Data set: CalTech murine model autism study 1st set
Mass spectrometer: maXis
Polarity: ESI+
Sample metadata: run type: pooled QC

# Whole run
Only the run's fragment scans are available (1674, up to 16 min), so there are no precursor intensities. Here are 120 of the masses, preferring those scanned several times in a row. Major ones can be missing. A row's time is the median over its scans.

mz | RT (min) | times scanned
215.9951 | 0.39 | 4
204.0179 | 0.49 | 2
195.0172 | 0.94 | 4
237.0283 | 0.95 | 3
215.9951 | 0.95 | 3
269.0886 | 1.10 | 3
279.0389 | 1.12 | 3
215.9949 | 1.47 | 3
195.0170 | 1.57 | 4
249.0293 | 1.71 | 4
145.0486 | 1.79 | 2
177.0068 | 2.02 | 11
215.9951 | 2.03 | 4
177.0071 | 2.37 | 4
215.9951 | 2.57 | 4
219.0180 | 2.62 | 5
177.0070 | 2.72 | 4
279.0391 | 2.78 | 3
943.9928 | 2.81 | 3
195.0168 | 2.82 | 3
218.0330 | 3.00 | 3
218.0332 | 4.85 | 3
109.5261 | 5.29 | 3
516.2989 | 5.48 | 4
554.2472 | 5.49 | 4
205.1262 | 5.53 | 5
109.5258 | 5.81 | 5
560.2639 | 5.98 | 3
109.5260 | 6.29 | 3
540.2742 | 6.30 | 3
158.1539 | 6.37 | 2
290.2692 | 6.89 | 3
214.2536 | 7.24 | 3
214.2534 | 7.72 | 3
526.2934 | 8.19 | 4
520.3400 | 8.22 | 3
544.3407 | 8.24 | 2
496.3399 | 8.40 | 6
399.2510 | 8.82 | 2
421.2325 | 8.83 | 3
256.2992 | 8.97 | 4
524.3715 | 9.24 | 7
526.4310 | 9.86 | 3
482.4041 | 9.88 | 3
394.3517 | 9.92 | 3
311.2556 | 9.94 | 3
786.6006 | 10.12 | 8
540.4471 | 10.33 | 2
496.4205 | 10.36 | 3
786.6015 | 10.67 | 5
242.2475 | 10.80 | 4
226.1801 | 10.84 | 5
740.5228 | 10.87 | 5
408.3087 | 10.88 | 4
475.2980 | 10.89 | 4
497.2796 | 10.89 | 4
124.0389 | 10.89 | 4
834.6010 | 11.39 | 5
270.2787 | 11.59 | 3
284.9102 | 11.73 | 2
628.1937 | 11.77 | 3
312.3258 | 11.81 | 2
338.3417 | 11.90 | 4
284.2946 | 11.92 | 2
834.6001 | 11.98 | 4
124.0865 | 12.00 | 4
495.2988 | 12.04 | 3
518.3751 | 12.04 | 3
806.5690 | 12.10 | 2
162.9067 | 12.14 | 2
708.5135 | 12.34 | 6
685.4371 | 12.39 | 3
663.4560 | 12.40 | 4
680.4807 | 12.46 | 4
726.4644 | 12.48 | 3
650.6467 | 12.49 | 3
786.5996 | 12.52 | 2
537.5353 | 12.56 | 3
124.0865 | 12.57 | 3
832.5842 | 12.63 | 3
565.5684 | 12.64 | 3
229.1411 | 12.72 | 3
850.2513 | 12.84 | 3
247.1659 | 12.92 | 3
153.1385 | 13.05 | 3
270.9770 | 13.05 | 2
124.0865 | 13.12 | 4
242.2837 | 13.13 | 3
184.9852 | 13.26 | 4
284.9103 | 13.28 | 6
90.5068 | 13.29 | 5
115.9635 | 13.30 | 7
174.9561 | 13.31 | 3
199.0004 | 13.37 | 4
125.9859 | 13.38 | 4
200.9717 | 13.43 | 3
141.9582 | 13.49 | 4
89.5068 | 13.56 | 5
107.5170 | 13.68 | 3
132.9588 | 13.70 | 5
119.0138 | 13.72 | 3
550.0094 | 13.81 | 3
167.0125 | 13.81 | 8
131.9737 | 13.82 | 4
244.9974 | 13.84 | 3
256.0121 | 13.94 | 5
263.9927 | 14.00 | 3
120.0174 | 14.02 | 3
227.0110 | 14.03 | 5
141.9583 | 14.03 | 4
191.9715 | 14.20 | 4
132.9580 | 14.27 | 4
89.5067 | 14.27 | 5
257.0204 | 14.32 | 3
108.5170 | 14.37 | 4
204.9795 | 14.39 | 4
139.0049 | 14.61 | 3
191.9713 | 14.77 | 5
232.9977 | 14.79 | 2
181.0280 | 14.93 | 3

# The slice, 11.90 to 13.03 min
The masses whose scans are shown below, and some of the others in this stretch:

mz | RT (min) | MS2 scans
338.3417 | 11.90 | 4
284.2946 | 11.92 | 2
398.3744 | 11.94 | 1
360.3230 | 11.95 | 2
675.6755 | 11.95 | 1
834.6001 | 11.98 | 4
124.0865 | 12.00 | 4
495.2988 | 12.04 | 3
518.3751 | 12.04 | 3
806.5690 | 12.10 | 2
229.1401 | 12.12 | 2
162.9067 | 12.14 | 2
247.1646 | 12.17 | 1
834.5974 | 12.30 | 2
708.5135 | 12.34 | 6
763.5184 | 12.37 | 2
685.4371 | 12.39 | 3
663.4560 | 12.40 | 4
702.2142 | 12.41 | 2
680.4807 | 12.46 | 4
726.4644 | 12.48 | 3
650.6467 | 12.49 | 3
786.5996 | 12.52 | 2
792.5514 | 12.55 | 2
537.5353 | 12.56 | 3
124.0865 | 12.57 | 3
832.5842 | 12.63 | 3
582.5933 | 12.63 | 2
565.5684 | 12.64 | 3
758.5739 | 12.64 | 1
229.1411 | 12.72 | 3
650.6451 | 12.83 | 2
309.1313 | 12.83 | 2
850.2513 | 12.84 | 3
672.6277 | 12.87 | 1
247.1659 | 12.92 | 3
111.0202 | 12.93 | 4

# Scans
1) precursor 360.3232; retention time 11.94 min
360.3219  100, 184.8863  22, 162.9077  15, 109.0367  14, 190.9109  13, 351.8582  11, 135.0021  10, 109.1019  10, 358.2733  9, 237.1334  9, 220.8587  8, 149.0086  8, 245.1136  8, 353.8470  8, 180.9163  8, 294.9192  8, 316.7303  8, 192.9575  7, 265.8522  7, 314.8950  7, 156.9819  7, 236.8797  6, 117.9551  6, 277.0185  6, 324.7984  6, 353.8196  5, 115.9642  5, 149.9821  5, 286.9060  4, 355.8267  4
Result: The ion is C22H43NNaO+. Another ion of the same compound would help confirm this.

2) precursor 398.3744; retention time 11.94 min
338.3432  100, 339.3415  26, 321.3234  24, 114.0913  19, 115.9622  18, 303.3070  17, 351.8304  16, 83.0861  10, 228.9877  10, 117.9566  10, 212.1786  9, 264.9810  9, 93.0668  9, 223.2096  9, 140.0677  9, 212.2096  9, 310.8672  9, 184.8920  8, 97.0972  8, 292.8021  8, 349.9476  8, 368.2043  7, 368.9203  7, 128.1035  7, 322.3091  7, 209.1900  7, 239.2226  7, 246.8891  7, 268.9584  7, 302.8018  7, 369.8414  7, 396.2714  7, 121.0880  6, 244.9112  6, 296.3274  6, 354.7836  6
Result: Unassigned.

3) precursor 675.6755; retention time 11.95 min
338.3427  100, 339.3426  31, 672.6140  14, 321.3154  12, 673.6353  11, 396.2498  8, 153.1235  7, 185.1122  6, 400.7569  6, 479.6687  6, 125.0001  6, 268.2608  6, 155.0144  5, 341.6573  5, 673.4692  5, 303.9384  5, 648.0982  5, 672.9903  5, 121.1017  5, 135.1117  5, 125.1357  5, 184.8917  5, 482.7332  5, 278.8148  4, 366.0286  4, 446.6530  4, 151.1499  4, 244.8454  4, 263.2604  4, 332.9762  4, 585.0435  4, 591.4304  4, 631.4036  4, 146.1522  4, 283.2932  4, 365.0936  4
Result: Ion formula probably C44H87N2O2+.
Fragment ions:
121.1017 C9H13+
135.1117 C5H15N2O2+
268.2608 C17H34NO+
321.3154 C22H41O+
338.3427 C22H44NO+

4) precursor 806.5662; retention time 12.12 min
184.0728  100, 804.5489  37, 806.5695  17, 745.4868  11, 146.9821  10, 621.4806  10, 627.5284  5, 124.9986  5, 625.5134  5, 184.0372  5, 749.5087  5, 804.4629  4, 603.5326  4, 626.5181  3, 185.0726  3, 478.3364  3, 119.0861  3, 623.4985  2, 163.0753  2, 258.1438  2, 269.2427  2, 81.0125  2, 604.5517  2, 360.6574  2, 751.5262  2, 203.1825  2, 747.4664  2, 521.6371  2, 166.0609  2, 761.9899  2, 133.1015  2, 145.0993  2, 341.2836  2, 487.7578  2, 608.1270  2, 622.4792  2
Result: C46H81NO8P+; most likely C46H80NO8P as [M+H]+. No structure assigned.
Fragment ions:
124.9986 C2H6O4P+
184.0728 C5H15NO4P+
603.5326 C39H71O4+
621.4806 C34H70O7P+ (loss of C12H11NO)
749.5087 C43H74O8P+ (loss of C3H7N)
806.5695 C46H81NO8P+ (precursor)

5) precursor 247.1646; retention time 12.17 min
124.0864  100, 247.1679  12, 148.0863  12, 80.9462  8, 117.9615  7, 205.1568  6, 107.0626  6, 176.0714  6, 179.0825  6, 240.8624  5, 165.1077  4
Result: The ion is C12H19N6+.
Fragment ions:
124.0864 C6H10N3+ (loss of C6H9N3)
148.0863 C8H10N3+ (loss of C4H9N3)
247.1679 C12H19N6+ (precursor)

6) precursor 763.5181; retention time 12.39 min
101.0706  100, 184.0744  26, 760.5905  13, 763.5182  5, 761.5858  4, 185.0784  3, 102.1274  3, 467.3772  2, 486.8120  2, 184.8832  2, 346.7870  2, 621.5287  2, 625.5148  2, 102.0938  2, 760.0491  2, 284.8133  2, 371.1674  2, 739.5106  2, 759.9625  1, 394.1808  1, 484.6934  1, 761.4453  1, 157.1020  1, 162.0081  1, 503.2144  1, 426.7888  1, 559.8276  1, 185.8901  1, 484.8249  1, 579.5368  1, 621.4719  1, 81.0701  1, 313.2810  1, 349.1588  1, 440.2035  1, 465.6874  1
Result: Ion formula probably C42H77NaO8P+. Another ion of the same compound would help confirm this. Much of the strong signal is not assigned to this ion.

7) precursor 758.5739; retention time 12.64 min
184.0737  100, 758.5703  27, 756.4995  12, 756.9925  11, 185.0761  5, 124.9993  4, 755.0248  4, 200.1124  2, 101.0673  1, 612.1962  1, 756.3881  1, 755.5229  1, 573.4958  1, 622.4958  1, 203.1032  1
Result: [M+H]+ of PC 34:2, C42H80NO8P.

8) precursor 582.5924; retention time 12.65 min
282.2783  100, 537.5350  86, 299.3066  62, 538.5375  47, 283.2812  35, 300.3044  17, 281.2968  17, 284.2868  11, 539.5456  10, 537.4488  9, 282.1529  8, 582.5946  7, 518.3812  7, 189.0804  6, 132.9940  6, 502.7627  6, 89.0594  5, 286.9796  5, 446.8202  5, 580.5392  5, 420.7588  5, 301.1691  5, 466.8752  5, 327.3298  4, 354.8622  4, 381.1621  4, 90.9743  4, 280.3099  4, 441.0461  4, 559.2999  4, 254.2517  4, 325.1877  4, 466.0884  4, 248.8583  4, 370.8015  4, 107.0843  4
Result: The ion is C36H76N3O2+. Another ion of the same compound would help confirm this.
Fragment ions:
282.2783 C18H36NO+
299.3066 C18H39N2O+
537.5350 C34H69N2O2+ (loss of C2H7N)
539.5456 C34H71N2O2+ (loss of C2H5N)
582.5946 C36H76N3O2+ (precursor)

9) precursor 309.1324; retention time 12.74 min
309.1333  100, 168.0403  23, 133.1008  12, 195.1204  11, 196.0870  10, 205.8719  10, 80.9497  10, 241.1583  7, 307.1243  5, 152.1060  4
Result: Mass differences fit C6H8O6 to 133.1008.

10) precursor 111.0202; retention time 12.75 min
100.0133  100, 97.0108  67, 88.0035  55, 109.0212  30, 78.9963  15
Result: Ion formula probably C2H8O3P+. This scan alone may not settle the call. Much of the strong signal is not assigned to this ion.

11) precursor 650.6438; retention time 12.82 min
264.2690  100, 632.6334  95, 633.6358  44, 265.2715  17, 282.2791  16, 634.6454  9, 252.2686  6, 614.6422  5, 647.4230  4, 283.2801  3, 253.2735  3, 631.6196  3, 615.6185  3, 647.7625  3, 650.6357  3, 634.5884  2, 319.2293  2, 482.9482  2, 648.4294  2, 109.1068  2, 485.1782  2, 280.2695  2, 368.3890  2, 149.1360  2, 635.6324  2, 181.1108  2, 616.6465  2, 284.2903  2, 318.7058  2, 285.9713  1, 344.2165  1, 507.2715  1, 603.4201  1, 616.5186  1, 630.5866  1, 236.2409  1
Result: The fragments point to ceramide: Cer 18:1;O2/24:0, C42H83NO3, [M+H]+.
Fragment ions:
252.2686 C17H34N+
264.2690 C18H34N+
282.2791 C18H36NO+
632.6334 C42H82NO2+ (loss of H2O)
650.6357 C42H84NO3+ (precursor)

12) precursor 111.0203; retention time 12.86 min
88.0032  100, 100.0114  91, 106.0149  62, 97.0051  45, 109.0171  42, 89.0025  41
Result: Ion formula probably C2H8O3P+. This scan alone may not settle the call.

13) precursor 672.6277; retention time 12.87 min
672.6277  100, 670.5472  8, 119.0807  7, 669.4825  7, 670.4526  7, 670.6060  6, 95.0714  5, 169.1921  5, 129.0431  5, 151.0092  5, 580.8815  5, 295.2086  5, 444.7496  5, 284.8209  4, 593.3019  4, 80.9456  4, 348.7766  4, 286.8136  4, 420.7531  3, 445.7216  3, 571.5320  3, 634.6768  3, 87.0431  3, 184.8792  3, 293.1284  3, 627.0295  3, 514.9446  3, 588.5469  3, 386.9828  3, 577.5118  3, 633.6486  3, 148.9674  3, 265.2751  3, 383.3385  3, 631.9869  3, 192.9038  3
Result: Elutes with scan 11, and the two masses fit one molecule, C42H83NO3, as [M+H]+ there and [M+Na]+ here. So this ion is probably C42H83NNaO3+.

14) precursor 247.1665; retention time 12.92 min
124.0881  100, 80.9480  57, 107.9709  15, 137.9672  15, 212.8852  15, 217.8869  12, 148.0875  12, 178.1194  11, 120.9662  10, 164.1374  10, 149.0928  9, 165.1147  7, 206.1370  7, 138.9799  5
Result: Ion formula probably C12H19N6+. This scan alone may not settle the call.

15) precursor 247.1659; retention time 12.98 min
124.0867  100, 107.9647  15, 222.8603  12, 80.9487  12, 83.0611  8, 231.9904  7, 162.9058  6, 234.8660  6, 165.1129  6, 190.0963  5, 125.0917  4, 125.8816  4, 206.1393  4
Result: Ion formula probably C12H19N6+.
Fragment ions:
83.0611 C4H7N2+ (loss of C8H12N4)
124.0867 C6H10N3+ (loss of C6H9N3)
165.1129 C8H13N4+ (loss of C4H6N2)

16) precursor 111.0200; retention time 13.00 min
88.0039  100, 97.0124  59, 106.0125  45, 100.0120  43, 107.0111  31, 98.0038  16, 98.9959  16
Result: The ion is C2H8O3P+. This scan alone may not settle the call. Much of the strong signal is not assigned to this ion.

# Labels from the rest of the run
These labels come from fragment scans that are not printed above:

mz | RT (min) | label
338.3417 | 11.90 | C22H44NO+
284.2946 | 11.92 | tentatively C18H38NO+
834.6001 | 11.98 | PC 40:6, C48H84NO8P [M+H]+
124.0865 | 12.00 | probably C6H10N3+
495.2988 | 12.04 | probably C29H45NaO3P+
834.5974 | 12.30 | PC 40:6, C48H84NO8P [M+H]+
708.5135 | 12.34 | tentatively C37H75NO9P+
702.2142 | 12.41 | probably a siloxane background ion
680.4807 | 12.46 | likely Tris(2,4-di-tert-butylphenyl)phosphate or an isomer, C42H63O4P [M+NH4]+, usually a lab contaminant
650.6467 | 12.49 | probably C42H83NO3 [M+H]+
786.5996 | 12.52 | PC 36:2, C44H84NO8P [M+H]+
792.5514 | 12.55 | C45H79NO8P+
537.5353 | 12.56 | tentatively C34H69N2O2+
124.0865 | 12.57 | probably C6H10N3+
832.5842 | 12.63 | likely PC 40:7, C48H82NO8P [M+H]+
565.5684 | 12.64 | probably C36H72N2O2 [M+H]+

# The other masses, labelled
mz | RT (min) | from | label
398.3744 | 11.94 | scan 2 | no label
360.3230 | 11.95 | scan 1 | probably C22H43NNaO+
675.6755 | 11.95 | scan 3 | tentatively C44H87N2O2+
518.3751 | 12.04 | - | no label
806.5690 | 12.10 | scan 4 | probably C46H80NO8P [M+H]+
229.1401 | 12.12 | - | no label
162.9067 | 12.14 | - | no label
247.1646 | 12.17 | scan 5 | C12H19N6+
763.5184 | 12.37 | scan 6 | tentatively C42H77NaO8P+ (the spectrum may be mixed)
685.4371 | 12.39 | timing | probably [M+Na]+ of the molecule that gives 680.4807 (likely Tris(2,4-di-tert-butylphenyl)phosphate or an isomer), usually a lab contaminant
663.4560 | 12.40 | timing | probably [M+H]+ of the molecule that gives 680.4807 (likely Tris(2,4-di-tert-butylphenyl)phosphate or an isomer), usually a lab contaminant
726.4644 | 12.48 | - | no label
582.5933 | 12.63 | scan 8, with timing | probably [M+NH4]+ of the molecule that gives 565.5684 (C36H72N2O2)
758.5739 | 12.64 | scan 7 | PC 34:2, C42H80NO8P [M+H]+
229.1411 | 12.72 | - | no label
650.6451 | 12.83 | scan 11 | Cer 18:1;O2/24:0, C42H83NO3 [M+H]+
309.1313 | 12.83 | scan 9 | no label
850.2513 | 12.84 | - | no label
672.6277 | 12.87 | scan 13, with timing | probably [M+Na]+ of the molecule that gives 650.6451 (Cer 18:1;O2/24:0)
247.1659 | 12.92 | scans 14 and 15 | tentatively C12H19N6+
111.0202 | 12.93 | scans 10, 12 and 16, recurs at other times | tentatively C2H8O3P+ (the spectrum may be mixed) (perhaps background, or a peak's tail)

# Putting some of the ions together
- At 12.46 min, 3 masses probably come from one molecule, likely Tris(2,4-di-tert-butylphenyl)phosphate or an isomer (C42H63O4P), usually a lab contaminant: 680.4807 [M+NH4]+, 663.4560 [M+H]+ and 685.4371 [M+Na]+.
- At 12.64 min, 2 masses probably come from one molecule, C36H72N2O2: 565.5684 [M+H]+ and 582.5933 [M+NH4]+.
- At 12.83 min, 2 masses probably come from one molecule, Cer 18:1;O2/24:0 (C42H83NO3): 650.6451 [M+H]+ and 672.6277 [M+Na]+.